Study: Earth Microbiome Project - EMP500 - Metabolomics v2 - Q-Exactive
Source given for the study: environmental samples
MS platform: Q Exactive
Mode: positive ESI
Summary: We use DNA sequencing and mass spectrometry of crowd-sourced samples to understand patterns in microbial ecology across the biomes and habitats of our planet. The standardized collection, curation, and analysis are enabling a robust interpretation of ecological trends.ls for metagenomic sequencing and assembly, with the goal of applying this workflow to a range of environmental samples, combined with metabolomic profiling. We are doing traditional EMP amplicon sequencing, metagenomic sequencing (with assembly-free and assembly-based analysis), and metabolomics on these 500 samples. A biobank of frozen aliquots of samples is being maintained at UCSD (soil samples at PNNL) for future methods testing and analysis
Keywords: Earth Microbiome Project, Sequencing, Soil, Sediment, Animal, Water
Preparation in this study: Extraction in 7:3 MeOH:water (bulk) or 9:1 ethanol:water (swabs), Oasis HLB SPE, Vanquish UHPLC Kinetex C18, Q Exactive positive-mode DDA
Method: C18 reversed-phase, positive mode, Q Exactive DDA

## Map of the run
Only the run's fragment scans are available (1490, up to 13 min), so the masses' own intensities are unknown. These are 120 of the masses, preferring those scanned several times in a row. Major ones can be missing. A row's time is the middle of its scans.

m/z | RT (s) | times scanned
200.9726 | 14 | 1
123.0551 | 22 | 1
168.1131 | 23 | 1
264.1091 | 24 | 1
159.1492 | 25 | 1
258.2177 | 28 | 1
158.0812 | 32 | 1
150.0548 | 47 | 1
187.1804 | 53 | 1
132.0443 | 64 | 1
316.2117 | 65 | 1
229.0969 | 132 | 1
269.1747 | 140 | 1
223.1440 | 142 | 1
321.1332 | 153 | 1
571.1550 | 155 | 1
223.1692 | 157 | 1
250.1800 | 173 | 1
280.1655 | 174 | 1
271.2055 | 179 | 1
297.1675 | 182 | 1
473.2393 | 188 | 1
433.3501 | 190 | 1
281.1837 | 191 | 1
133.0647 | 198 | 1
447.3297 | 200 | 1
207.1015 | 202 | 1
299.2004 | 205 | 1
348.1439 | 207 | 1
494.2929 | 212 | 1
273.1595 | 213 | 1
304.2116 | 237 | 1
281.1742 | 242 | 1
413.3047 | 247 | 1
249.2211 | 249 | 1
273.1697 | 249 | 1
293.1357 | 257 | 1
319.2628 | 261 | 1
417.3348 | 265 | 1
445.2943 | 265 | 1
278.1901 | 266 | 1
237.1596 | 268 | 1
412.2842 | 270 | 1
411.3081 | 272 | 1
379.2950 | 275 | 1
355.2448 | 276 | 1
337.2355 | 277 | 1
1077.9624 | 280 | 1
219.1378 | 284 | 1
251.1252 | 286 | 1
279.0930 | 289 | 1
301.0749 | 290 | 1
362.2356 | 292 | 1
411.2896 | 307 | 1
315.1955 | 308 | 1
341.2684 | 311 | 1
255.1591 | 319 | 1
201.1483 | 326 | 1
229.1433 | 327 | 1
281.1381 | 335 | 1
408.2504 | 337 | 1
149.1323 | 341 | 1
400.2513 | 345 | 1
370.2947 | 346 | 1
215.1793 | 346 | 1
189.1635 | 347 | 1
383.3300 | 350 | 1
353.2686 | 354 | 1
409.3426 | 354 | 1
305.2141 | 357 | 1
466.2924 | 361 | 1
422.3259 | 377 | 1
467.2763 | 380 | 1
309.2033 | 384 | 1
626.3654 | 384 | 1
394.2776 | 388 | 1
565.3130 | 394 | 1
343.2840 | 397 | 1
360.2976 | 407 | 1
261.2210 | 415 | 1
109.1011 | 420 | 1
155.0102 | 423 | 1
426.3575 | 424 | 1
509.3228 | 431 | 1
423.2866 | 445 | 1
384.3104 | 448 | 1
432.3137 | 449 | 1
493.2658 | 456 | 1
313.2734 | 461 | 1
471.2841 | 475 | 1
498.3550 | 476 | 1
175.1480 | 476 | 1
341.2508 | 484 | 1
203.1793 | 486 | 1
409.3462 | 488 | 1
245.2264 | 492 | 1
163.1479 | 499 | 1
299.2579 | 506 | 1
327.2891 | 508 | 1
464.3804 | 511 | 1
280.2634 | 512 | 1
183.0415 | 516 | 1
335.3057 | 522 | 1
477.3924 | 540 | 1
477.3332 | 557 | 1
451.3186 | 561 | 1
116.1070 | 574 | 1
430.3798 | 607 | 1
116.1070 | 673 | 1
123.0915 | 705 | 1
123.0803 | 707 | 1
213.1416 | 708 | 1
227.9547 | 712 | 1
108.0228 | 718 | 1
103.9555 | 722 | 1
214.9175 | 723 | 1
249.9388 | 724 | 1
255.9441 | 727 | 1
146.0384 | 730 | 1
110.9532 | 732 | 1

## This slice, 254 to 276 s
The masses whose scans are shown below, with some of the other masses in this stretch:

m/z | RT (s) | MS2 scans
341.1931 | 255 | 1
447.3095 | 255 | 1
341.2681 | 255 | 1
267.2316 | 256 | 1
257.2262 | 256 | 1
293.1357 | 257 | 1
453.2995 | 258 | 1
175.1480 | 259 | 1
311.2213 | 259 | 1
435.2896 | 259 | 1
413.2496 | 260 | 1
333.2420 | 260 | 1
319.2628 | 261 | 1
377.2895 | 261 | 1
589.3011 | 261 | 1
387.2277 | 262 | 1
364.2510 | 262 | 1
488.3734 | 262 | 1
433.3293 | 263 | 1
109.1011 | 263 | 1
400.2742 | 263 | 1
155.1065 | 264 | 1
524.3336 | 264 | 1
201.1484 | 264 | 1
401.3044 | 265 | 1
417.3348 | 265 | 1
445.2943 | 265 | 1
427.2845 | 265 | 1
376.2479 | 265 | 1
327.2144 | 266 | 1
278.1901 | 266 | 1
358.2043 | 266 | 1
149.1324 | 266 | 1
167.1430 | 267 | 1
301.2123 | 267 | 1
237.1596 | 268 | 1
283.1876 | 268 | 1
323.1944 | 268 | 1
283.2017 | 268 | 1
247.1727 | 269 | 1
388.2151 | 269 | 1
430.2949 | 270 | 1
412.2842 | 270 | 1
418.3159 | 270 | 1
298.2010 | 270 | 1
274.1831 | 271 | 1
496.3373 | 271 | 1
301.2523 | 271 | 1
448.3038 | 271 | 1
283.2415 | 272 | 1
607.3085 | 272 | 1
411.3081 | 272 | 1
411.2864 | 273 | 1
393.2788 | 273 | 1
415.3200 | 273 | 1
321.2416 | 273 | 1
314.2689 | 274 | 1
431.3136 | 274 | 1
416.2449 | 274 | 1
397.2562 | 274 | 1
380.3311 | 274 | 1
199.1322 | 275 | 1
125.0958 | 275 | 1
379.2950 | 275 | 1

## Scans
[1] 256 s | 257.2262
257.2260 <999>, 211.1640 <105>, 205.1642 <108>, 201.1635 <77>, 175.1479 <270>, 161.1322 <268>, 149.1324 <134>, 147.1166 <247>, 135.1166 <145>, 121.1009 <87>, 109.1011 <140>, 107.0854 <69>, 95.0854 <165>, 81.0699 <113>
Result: Losses from the precursor: C4H8 to 201.1635. Low-mass fragments fit 161.1322 C12H17+, 149.1324 C11H17+, 147.1166 C11H15+, 135.1166 C10H15+, 109.1011 C8H13+, 107.0854 C8H11+, 95.0854 C7H11+, 81.0699 C6H9+.

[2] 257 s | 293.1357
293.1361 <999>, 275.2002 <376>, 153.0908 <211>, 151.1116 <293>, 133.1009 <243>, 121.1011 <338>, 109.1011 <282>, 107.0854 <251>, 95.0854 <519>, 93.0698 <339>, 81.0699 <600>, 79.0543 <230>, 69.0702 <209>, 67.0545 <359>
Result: Ion C14H22NaO5+, likely [M+Na]+ of C14H22O5; structure open. (p = 0.86).
Peak assignments:
- 67.0545 = C5H7+
- 69.0702 = C5H9+
- 79.0543 = C6H7+
- 81.0699 = C6H9+
- 93.0698 = C7H9+
- 95.0854 = C7H11+
- 107.0854 = C8H11+
- 109.1011 = C8H13+
- 133.1009 = C10H13+
- 151.1116 = C10H15O+
- 153.0908 = C9H13O2+
- 293.1361 = C14H22NaO5+ precursor

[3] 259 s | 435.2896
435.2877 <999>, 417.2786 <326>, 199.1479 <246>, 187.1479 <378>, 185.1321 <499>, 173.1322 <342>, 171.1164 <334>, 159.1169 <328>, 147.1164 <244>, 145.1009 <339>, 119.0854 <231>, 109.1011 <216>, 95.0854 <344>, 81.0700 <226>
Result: The ion is C29H39O3+. (p = 0.99).
Peak assignments:
- 81.0700 = C6H9+
- 95.0854 = C7H11+
- 109.1011 = C8H13+
- 119.0854 = C9H11+
- 145.1009 = C11H13+
- 147.1164 = C11H15+
- 159.1169 = C12H15+
- 171.1164 = C13H15+
- 173.1322 = C13H17+
- 185.1321 = C14H17+
- 187.1479 = C14H19+
- 199.1479 = C15H19+
- 417.2786 = C29H37O2+ loss of H2O
- 435.2877 = C29H39O3+ precursor

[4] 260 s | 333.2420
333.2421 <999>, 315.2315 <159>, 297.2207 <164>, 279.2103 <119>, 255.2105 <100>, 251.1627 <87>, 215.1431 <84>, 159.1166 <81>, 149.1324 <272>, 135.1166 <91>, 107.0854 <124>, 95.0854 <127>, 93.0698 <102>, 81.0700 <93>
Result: Ion C21H33O3+, likely [M+H]+ of C21H32O3; structure open. (p = 0.90).
Chance of each structure for C21H32O3 [M+H]+:
- CC12CCC3C(CCC4CC(O)CCC43C)C1CC=C2C(=O)CO (in silico) (0.10)
- Alfaxalone, CC(=O)C1CCC2C3CCC4CC(O)CCC4(C)C3C(=O)CC12C (0.07)
- CC(=O)C1=CC(O)C2C3CCC4CC(O)CCC4(C)C3CCC12C (0.06)
- CC(=O)C1CC2C3CCC4CC(O)CCC4(C)C3CCC2(C)C1=O (0.04)
- CC(=O)C12OC1CC1C3CCC4CC(O)CCC4(C)C3CCC12C (0.03)
- none of these (0.70)
Peak assignments:
- 81.0700 = C6H9+
- 93.0698 = C7H9+
- 95.0854 = C7H11+
- 107.0854 = C8H11+
- 135.1166 = C10H15+
- 149.1324 = C11H17+
- 159.1166 = C12H15+
- 215.1431 = C15H19O+
- 255.2105 = C19H27+ loss of C2H6O3
- 279.2103 = C21H27+ loss of 3 H2O
- 297.2207 = C21H29O+ loss of 2 H2O
- 315.2315 = C21H31O2+ loss of H2O
- 333.2421 = C21H33O3+ precursor

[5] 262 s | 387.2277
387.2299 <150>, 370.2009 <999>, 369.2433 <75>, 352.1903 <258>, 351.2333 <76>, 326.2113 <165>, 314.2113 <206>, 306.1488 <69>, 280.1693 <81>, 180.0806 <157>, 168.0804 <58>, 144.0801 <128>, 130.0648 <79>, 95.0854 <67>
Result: Ion C22H31N2O4+, likely [M+H]+ of C22H30N2O4; structure open. (p = 0.75).
Chance of each structure for C22H30N2O4 [M+H]+:
- CCOC(=O)CCCCCCCC1NC(C(=O)O)Cc2c1[nH]c1ccccc21 (in silico) (0.16)
- none of these (0.84)
Peak assignments:
- 95.0854 = C7H11+
- 130.0648 = C9H8N+
- 144.0801 = C10H10N+
- 168.0804 = C12H10N+
- 180.0806 = C13H10N+
- 280.1693 = C19H22NO+
- 306.1488 = C20H20NO2+
- 314.2113 = C20H28NO2+ loss of C2H3NO2
- 326.2113 = C21H28NO2+ loss of CH3NO2
- 352.1903 = C22H26NO3+ loss of H2O + NH3
- 370.2009 = C22H28NO4+ loss of NH3
- 387.2299 = C22H31N2O4+ precursor

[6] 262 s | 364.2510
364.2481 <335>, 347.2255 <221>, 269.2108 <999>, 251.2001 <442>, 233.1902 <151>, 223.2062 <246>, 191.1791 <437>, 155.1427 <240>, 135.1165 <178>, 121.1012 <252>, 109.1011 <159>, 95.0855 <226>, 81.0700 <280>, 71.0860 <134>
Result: Precursor ion composition C18H38NO4S+; no structure assigned.
Peak assignments:
- 71.0860 = C5H11+
- 81.0700 = C6H9+
- 95.0855 = C7H11+
- 109.1011 = C8H13+
- 135.1165 = C10H15+
- 155.1427 = C10H19O+
- 191.1791 = C14H23+
- 223.2062 = C15H27O+
- 233.1902 = C16H25O+
- 251.2001 = C16H27O2+
- 269.2108 = C16H29O3+
- 347.2255 = C18H35O4S+ loss of NH3
- 364.2481 = C18H38NO4S+ precursor

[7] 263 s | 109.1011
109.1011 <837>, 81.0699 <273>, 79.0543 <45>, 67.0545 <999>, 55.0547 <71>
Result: The ion is C8H13+. (p = 1.00).
Peak assignments:
- 55.0547 = C4H7+ loss of C4H6
- 67.0545 = C5H7+ loss of C3H6
- 79.0543 = C6H7+ loss of C2H6
- 81.0699 = C6H9+ loss of C2H4
- 109.1011 = C8H13+ precursor

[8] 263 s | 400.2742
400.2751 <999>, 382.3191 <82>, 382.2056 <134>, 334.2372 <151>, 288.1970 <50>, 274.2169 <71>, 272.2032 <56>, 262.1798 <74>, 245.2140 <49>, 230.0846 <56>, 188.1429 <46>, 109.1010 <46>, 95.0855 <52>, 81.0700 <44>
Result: Low-mass fragments fit 109.1010 C8H13+, 95.0855 C7H11+, 81.0700 C6H9+.

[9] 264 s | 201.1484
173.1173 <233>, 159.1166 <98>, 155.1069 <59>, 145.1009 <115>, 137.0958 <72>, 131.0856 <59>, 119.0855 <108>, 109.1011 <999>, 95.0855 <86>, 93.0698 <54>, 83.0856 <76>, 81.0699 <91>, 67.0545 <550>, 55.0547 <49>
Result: Ion C11H21O3+, likely [M+H]+ of C11H20O3; structure open. (p = 0.94). Class: Fatty Acyls.
Chance of each structure for C11H20O3 [M+H]+:
- Ethyl 9-oxononanoate, CCOC(=O)CCCCCCCC=O (0.13)
- none of these (0.87)
Peak assignments:
- 55.0547 = C4H7+
- 67.0545 = C5H7+
- 81.0699 = C6H9+
- 83.0856 = C6H11+
- 93.0698 = C7H9+
- 95.0855 = C7H11+
- 109.1011 = C8H13+ loss of C3H8O3
- 119.0855 = C9H11+
- 131.0856 = C10H11+
- 137.0958 = C9H13O+
- 155.1069 = C9H15O2+ loss of C2H6O
- 173.1173 = C9H17O3+ loss of C2H4

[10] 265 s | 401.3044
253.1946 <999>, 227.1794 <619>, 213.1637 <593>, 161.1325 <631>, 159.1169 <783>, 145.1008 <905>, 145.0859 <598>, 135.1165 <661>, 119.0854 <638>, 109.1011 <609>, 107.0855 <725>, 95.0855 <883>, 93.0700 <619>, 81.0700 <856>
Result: The ion is C26H41O3+. (p = 1.00).
Peak assignments:
- 81.0700 = C6H9+
- 93.0700 = C7H9+
- 95.0855 = C7H11+
- 107.0855 = C8H11+
- 109.1011 = C8H13+
- 119.0854 = C9H11+
- 135.1165 = C10H15+
- 145.0859 = C7H13O3+
- 145.1008 = C11H13+
- 159.1169 = C12H15+
- 161.1325 = C12H17+
- 213.1637 = C16H21+
- 227.1794 = C17H23+
- 253.1946 = C19H25+

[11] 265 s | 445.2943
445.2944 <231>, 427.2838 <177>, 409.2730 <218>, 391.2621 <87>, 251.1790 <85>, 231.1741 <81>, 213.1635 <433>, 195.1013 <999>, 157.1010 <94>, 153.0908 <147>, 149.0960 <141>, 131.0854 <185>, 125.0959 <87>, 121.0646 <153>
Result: The ion is C27H41O5+. (p = 0.99).
Peak assignments:
- 121.0646 = C8H9O+
- 125.0959 = C8H13O+
- 131.0854 = C10H11+
- 149.0960 = C10H13O+
- 153.0908 = C9H13O2+
- 157.1010 = C12H13+
- 195.1013 = C11H15O3+
- 213.1635 = C16H21+
- 231.1741 = C16H23O+
- 251.1790 = C19H23+
- 391.2621 = C27H35O2+ loss of 3 H2O
- 409.2730 = C27H37O3+ loss of 2 H2O
- 427.2838 = C27H39O4+ loss of H2O
- 445.2944 = C27H41O5+ precursor

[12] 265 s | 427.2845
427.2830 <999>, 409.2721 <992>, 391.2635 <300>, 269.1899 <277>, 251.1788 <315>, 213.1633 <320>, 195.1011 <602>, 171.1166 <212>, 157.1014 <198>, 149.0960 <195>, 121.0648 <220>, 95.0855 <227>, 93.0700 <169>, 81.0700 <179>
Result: Losses from the precursor: 2 H2O to 391.2635. Low-mass fragments fit 171.1166 C13H15+, 157.1014 C12H13+, 149.0960 C10H13O+, 121.0648 C8H9O+, 95.0855 C7H11+, 93.0700 C7H9+, 81.0700 C6H9+.

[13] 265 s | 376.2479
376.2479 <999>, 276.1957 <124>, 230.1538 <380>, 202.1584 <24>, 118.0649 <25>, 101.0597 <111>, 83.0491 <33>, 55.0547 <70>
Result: The ion is C22H34NO4+. (p = 0.99).
Peak assignments:
- 55.0547 = C4H7+
- 83.0491 = C5H7O+
- 101.0597 = C5H9O2+
- 118.0649 = C8H8N+
- 202.1584 = C14H20N+
- 230.1538 = C15H20NO+
- 276.1957 = C17H26NO2+
- 376.2479 = C22H34NO4+ precursor

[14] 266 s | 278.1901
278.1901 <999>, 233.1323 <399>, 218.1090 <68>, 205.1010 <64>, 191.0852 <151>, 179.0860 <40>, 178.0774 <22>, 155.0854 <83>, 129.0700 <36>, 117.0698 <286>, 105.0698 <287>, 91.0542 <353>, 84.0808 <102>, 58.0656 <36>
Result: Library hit: Amitriptyline; C20H23N; [M+H]+; CN(C)CCC=C1c2ccccc2CCc2ccccc21. No standard was run, so an isomer is possible.
Peak assignments:
- 58.0656 = C3H8N+ dimethyliminium
- 84.0808 = C5H10N+
- 91.0542 = C7H7+ benzyl/tropylium
- 105.0698 = C8H9+
- 117.0698 = C9H9+
- 129.0700 = C10H9+
- 155.0854 = C12H11+
- 179.0860 = C14H11+ loss of C6H13N
- 191.0852 = C15H11+ loss of C5H13N
- 205.1010 = C16H13+ (piece *C=C1c2ccccc2CCc2ccccc21)
- 218.1090 = C17H14+•
- 233.1323 = C18H17+ loss of C2H7N
- 278.1901 = C20H24N+ precursor

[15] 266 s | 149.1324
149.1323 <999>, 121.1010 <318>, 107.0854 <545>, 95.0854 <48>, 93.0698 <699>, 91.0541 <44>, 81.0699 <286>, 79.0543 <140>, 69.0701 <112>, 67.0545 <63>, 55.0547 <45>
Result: The ion is C11H17+. (p = 1.00).
Peak assignments:
- 55.0547 = C4H7+ loss of C7H10
- 67.0545 = C5H7+ loss of C6H10
- 69.0701 = C5H9+ loss of C6H8
- 79.0543 = C6H7+ loss of C5H10
- 81.0699 = C6H9+ loss of C5H8
- 91.0541 = C7H7+ loss of C4H10
- 93.0698 = C7H9+ loss of C4H8
- 95.0854 = C7H11+ loss of C4H6
- 107.0854 = C8H11+ loss of C3H6
- 149.1323 = C11H17+ precursor

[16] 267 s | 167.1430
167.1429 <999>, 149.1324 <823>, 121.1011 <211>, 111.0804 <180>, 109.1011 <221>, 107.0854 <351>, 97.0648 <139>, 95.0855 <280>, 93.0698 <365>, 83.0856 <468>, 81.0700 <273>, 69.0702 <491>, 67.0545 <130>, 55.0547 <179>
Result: Level 3: related to the [M+H-2H2O]+ ion of 12-Hydroxy lauric acid, O=C(O)CCCCCCCCCCCO, with -CH2 (-14.0157 Da). Ion formula C11H19O+.
Peak assignments:
- 55.0547 = C4H7+
- 67.0545 = C5H7+
- 69.0702 = C5H9+ loss of C6H10O
- 81.0700 = C6H9+ loss of C5H10O
- 83.0856 = C6H11+ loss of C5H8O
- 93.0698 = C7H9+ loss of C4H10O
- 95.0855 = C7H11+ loss of C4H8O
- 97.0648 = C6H9O+ loss of C5H10
- 107.0854 = C8H11+ loss of C3H8O
- 109.1011 = C8H13+ loss of C3H6O
- 111.0804 = C7H11O+ loss of C4H8
- 149.1324 = C11H17+ loss of H2O
- 167.1429 = C11H19O+ precursor

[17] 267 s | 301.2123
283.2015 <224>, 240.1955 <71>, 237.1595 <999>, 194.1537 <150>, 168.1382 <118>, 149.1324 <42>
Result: Formula C15H28N2O4 ([M+H]+), rings plus double bonds: 3. No structure assigned.
Peak assignments:
- 149.1324 = C11H17+
- 168.1382 = C10H18NO+
- 194.1537 = C12H20NO+
- 237.1595 = C13H21N2O2+
- 240.1955 = C14H26NO2+ loss of CH3NO2
- 283.2015 = C15H27N2O3+ loss of H2O

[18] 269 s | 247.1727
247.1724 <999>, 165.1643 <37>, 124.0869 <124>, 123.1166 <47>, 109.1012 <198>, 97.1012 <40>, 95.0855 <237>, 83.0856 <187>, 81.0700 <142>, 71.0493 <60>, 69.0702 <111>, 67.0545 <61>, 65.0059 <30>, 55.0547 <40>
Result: Ranked ion formulas (unconfirmed): C13H27O2S+, score 0.85. If right, neutral C13H26O2S, [M+H]+. If C13H27O2S+: fragment formulas: 165.1643 C12H21+, 123.1166 C9H15+, 109.1012 C8H13+, 97.1012 C7H13+, 95.0855 C7H11+, 83.0856 C6H11+, 81.0700 C6H9+, 71.0493 C4H7O+, 69.0702 C5H9+, 67.0545 C5H7+, 65.0059 CH5OS+, 55.0547 C4H7+.

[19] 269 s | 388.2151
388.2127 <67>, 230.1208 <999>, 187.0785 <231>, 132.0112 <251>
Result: Ion formula probably C19H34NO5S+. This scan alone may not settle the call. (p = 0.73).
Peak assignments:
- 132.0112 = C4H6NO2S+
- 187.0785 = C9H15O2S+
- 230.1208 = C11H20NO2S+
- 388.2127 = C19H34NO5S+ precursor

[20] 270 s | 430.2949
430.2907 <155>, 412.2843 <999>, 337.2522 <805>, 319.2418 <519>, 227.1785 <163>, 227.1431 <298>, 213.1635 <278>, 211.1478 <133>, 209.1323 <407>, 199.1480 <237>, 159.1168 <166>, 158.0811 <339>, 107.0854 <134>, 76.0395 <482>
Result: The ion is C26H40NO4+. (p = 1.00). Class: Steroids and steroid derivatives.
Peak assignments:
- 76.0395 = C2H6NO2+
- 107.0854 = C8H11+
- 158.0811 = C7H12NO3+
- 159.1168 = C12H15+
- 199.1480 = C15H19+
- 209.1323 = C16H17+
- 211.1478 = C16H19+
- 213.1635 = C16H21+
- 227.1431 = C16H19O+
- 227.1785 = C17H23+
- 319.2418 = C24H31+
- 337.2522 = C24H33O+ loss of C2H7NO3
- 412.2843 = C26H38NO3+ loss of H2O
- 430.2907 = C26H40NO4+ precursor

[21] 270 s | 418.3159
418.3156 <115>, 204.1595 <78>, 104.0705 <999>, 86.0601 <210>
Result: Ion formula probably C22H44NO6+. (p = 0.62).
Peak assignments:
- 86.0601 = C4H8NO+
- 104.0705 = C4H10NO2+
- 204.1595 = C10H22NO3+
- 418.3156 = C22H44NO6+ precursor

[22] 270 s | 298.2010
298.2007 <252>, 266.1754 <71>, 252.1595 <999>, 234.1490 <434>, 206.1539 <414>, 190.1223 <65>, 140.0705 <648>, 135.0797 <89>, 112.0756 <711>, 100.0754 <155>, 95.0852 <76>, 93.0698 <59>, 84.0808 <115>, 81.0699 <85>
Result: The ion is C16H28NO4+. (p = 0.99).
Peak assignments:
- 81.0699 = C6H9+
- 84.0808 = C5H10N+
- 93.0698 = C7H9+
- 95.0852 = C7H11+
- 100.0754 = C5H10NO+
- 112.0756 = C6H10NO+
- 135.0797 = C9H11O+
- 140.0705 = C7H10NO2+
- 206.1539 = C13H20NO+ loss of C3H8O3
- 234.1490 = C14H20NO2+
- 252.1595 = C14H22NO3+ loss of C2H6O
- 266.1754 = C15H24NO3+ loss of CH4O
- 298.2007 = C16H28NO4+ precursor

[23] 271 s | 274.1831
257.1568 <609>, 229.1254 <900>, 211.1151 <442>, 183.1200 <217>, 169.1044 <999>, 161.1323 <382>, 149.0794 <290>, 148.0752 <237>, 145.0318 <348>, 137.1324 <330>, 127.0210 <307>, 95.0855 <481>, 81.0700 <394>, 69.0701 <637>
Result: The ion is C14H28NO2S+. (p = 0.93).
Peak assignments:
- 69.0701 = C5H9+
- 81.0700 = C6H9+
- 95.0855 = C7H11+
- 127.0210 = C6H7OS+
- 137.1324 = C10H17+
- 145.0318 = C6H9O2S+
- 161.1323 = C12H17+
- 169.1044 = C10H17S+
- 183.1200 = C11H19S+ loss of C3H9NO2
- 211.1151 = C12H19OS+
- 229.1254 = C12H21O2S+ loss of C2H7N
- 257.1568 = C14H25O2S+ loss of NH3

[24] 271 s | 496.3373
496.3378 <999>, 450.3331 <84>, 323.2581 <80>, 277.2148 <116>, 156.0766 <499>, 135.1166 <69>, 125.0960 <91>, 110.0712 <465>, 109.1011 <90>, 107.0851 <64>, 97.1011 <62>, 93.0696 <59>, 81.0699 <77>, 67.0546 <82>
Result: Losses from the precursor: CH2O2 to 450.3331. Ranked ion formulas (unconfirmed): C26H46N3O6+, score 0.82. If right, neutral C26H45N3O6, [M+H]+. If C26H46N3O6+: fragment formulas: 450.3331 C25H44N3O4+, 323.2581 C20H35O3+, 156.0766 C6H10N3O2+, 135.1166 C10H15+, 125.0960 C8H13O+, 110.0712 C5H8N3+, 109.1011 C8H13+, 107.0851 C8H11+, 97.1011 C7H13+, 93.0696 C7H9+, 81.0699 C6H9+, 67.0546 C5H7+.

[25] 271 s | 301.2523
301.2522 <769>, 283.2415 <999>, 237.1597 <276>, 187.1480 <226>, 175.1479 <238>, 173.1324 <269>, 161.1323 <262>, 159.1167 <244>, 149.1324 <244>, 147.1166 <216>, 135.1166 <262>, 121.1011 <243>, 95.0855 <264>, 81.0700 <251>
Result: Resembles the [M+H-H2O]+ spectrum of Androsterone (CC12CCC3C(CCC4CC(O)CCC43C)C1CCC2=O, m/z 273.2213); the precursor differs by +C2H4. That gives C21H33O+. The scaffold is a hypothesis.
Peak assignments:
- 81.0700 = C6H9+
- 95.0855 = C7H11+
- 135.1166 = C10H15+
- 147.1166 = C11H15+
- 149.1324 = C11H17+
- 159.1167 = C12H15+
- 161.1323 = C12H17+
- 173.1324 = C13H17+
- 175.1479 = C13H19+
- 187.1480 = C14H19+
- 283.2415 = C21H31+ loss of H2O
- 301.2522 = C21H33O+ precursor

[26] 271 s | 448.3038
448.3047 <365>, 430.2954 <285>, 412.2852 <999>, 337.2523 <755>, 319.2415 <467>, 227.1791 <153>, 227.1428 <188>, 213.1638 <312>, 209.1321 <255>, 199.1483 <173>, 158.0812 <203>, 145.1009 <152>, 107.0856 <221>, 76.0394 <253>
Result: [M+H-H2O]+ of glycocholic acid (C26H43NO6); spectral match. CC(CCC(=O)NCC(=O)O)C1CCC2C3C(O)CC4CC(O)CCC4(C)C3CC(O)C12C Isomers are not excluded.
Peak assignments:
- 76.0394 = C2H6NO2+
- 107.0856 = C8H11+
- 145.1009 = C11H13+
- 158.0812 = C7H12NO3+ (piece *C(C)CCC(=O)NCC(=O)O)
- 199.1483 = C15H19+
- 209.1321 = C16H17+
- 213.1638 = C16H21+
- 227.1428 = C16H19O+
- 227.1791 = C17H23+
- 319.2415 = C24H31+
- 337.2523 = C24H33O+
- 412.2852 = C26H38NO3+ loss of 2 H2O
- 430.2954 = C26H40NO4+ loss of H2O
- 448.3047 = C26H42NO5+ precursor

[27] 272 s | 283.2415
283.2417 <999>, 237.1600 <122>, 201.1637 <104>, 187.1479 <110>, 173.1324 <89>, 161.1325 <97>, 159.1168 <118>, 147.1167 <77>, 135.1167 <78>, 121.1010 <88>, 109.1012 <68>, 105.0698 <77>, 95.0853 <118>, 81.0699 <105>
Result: The ion is C21H31+. (p = 0.95).
Chance of each structure for C21H34O2 [M+H-2H2O]+:
- C=CC1CCC2C3C(O)CC4CC(O)CCC4(C)C3CCC12C (0.16)
- C=CC1CCC2C3CCC4CC(O)CCC4(C)C3CC(O)C12C (0.09)
- none of these (0.75)
Peak assignments:
- 81.0699 = C6H9+
- 95.0853 = C7H11+
- 105.0698 = C8H9+
- 109.1012 = C8H13+
- 135.1167 = C10H15+
- 147.1167 = C11H15+
- 159.1168 = C12H15+
- 161.1325 = C12H17+
- 173.1324 = C13H17+
- 187.1479 = C14H19+ loss of C7H12
- 201.1637 = C15H21+ loss of C6H10
- 283.2417 = C21H31+ precursor

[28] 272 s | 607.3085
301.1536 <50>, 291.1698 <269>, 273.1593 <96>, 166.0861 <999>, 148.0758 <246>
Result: Low-mass fragments fit 166.0861 C9H12NO2+.

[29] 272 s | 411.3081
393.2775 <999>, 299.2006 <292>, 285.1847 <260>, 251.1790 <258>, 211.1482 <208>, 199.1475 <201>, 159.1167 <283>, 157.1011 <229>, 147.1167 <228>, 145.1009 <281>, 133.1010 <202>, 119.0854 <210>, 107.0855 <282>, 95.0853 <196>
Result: Low-mass fragments fit 159.1167 C12H15+, 157.1011 C12H13+, 147.1167 C11H15+, 145.1009 C11H13+, 133.1010 C10H13+, 119.0854 C9H11+, 107.0855 C8H11+, 95.0853 C7H11+.

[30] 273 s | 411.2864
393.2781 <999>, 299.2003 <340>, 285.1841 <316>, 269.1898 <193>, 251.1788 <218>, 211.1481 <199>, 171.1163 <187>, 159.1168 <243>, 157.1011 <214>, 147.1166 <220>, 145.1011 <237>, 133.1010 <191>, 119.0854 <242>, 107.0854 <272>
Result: Low-mass fragments fit 171.1163 C13H15+, 159.1168 C12H15+, 157.1011 C12H13+, 147.1166 C11H15+, 145.1011 C11H13+, 133.1010 C10H13+, 119.0854 C9H11+, 107.0854 C8H11+.

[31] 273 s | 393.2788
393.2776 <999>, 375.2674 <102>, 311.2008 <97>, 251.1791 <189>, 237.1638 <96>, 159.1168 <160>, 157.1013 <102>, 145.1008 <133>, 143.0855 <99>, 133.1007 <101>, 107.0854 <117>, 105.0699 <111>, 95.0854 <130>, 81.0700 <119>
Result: The ion is C27H37O2+. (p = 0.97).
Peak assignments:
- 81.0700 = C6H9+
- 95.0854 = C7H11+
- 105.0699 = C8H9+
- 107.0854 = C8H11+
- 133.1007 = C10H13+
- 143.0855 = C11H11+
- 145.1008 = C11H13+
- 157.1013 = C12H13+
- 159.1168 = C12H15+
- 237.1638 = C18H21+
- 251.1791 = C19H23+
- 311.2008 = C21H27O2+ loss of C6H10
- 375.2674 = C27H35O+ loss of H2O
- 393.2776 = C27H37O2+ precursor

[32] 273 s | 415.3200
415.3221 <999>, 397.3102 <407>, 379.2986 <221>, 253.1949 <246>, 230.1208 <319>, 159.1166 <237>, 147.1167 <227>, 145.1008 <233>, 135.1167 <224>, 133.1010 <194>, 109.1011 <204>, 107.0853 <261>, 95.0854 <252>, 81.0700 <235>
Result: The ion is C27H43O3+. (p = 1.00). Class: Steroids and steroid derivatives.
Peak assignments:
- 81.0700 = C6H9+
- 95.0854 = C7H11+
- 107.0853 = C8H11+
- 109.1011 = C8H13+
- 133.1010 = C10H13+
- 135.1167 = C10H15+
- 145.1008 = C11H13+
- 147.1167 = C11H15+
- 159.1166 = C12H15+
- 253.1949 = C19H25+
- 379.2986 = C27H39O+ loss of 2 H2O
- 397.3102 = C27H41O2+ loss of H2O
- 415.3221 = C27H43O3+ precursor

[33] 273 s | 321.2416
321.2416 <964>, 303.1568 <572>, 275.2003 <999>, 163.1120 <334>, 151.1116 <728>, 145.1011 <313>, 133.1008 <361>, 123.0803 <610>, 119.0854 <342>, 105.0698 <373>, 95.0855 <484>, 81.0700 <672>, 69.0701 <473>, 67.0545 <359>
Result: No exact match. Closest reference: FA 18:2;O3 ([M+H-2H2O]+ 293.2111), shifted by +28.0313 (+C2H4). That gives C20H33O3+. The formula is firmer than the structure.
Peak assignments:
- 67.0545 = C5H7+
- 69.0701 = C5H9+
- 81.0700 = C6H9+
- 95.0855 = C7H11+
- 105.0698 = C8H9+
- 119.0854 = C9H11+
- 123.0803 = C8H11O+
- 133.1008 = C10H13+
- 145.1011 = C11H13+
- 151.1116 = C10H15O+
- 163.1120 = C11H15O+
- 275.2003 = C18H27O2+ loss of C2H6O
- 321.2416 = C20H33O3+ precursor

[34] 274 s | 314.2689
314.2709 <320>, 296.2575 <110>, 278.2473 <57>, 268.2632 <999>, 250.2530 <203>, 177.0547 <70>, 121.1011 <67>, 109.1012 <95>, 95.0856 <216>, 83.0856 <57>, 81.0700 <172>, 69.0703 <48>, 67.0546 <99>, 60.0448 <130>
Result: The ion is C18H36NO3+. (p = 0.98).
Peak assignments:
- 60.0448 = C2H6NO+
- 67.0546 = C5H7+
- 69.0703 = C5H9+
- 81.0700 = C6H9+
- 83.0856 = C6H11+
- 95.0856 = C7H11+
- 109.1012 = C8H13+
- 250.2530 = C17H32N+ loss of CH2O2 + H2O
- 268.2632 = C17H34NO+ loss of CH2O2
- 278.2473 = C18H32NO+ loss of 2 H2O
- 296.2575 = C18H34NO2+ loss of H2O
- 314.2709 = C18H36NO3+ precursor

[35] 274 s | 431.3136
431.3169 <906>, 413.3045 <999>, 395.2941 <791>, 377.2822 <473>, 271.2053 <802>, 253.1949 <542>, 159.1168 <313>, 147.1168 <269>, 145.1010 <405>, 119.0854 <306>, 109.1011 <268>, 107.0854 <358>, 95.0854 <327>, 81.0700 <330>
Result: Ion formula probably C27H43O4+. This scan alone may not settle the call. (p = 0.63).
Peak assignments:
- 81.0700 = C6H9+
- 95.0854 = C7H11+
- 107.0854 = C8H11+
- 109.1011 = C8H13+
- 119.0854 = C9H11+
- 145.1010 = C11H13+
- 147.1168 = C11H15+
- 159.1168 = C12H15+
- 253.1949 = C19H25+
- 271.2053 = C19H27O+
- 395.2941 = C27H39O2+ loss of 2 H2O
- 413.3045 = C27H41O3+ loss of H2O
- 431.3169 = C27H43O4+ precursor

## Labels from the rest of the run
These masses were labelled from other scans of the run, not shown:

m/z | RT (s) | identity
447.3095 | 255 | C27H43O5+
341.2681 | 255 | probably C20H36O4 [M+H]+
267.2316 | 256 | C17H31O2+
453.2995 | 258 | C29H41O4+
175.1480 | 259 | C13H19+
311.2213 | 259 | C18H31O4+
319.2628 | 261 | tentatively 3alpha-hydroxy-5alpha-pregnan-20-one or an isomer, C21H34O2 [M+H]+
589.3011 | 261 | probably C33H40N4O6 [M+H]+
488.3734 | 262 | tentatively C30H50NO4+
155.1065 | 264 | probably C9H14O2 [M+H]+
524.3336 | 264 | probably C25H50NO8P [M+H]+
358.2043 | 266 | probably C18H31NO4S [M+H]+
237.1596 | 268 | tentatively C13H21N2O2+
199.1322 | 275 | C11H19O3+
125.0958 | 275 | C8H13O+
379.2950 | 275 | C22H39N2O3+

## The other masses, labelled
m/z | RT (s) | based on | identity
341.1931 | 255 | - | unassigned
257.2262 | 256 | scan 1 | unassigned
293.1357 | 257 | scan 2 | probably C14H22O5 [M+Na]+
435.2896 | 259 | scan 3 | C29H39O3+
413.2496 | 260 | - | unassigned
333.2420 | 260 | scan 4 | probably C21H32O3 [M+H]+
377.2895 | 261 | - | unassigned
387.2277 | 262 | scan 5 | probably C22H30N2O4 [M+H]+
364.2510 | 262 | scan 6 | C18H38NO4S+
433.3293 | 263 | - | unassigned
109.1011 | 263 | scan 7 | C8H13+
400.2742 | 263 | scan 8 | unassigned
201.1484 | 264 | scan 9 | probably C11H20O3 [M+H]+
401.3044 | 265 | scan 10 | C26H41O3+
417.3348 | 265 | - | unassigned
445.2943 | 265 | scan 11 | C27H41O5+
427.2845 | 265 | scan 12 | unassigned
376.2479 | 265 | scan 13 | C22H34NO4+
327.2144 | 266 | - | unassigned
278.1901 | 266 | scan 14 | putatively Amitriptyline, C20H23N [M+H]+
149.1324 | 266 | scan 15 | C11H17+
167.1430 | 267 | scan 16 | C11H19O+
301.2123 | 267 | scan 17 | probably C15H28N2O4 [M+H]+
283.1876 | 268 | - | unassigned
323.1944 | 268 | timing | probably [M+Na]+ of the molecule that gives 301.2123 (C15H28N2O4)
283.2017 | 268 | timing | probably [M+H-H2O]+ of the molecule that gives 301.2123 (C15H28N2O4)
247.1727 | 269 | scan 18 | unassigned
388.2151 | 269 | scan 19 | tentatively C19H34NO5S+
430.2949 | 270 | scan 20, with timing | probably [M+H-2H2O]+ of the molecule that gives 448.3038 (putatively glycocholic acid)
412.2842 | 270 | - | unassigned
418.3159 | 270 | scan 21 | tentatively C22H44NO6+
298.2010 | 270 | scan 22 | C16H28NO4+
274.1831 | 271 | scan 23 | C14H28NO2S+
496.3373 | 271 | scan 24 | unassigned
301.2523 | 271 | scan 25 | C21H33O+
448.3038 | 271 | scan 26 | putatively glycocholic acid, C26H43NO6 [M+H-H2O]+
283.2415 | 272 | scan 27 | C21H31+
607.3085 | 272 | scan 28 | unassigned
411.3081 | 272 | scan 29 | unassigned
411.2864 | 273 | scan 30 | unassigned
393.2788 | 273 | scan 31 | C27H37O2+
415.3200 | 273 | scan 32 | C27H43O3+
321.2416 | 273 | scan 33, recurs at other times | C20H33O3+ (perhaps background, or a peak's tail)
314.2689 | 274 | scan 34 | C18H36NO3+
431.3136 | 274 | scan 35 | tentatively C27H43O4+
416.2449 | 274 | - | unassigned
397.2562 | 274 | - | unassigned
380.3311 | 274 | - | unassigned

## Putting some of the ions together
- At 267 s, 3 masses probably come from one molecule, C15H28N2O4: 301.2123 [M+H]+, 323.1944 [M+Na]+ and 283.2017 [M+H-H2O]+.
- At 271 s, 2 masses probably come from one molecule, putatively glycocholic acid (C26H43NO6): 448.3038 [M+H-H2O]+ and 430.2949 [M+H-2H2O]+.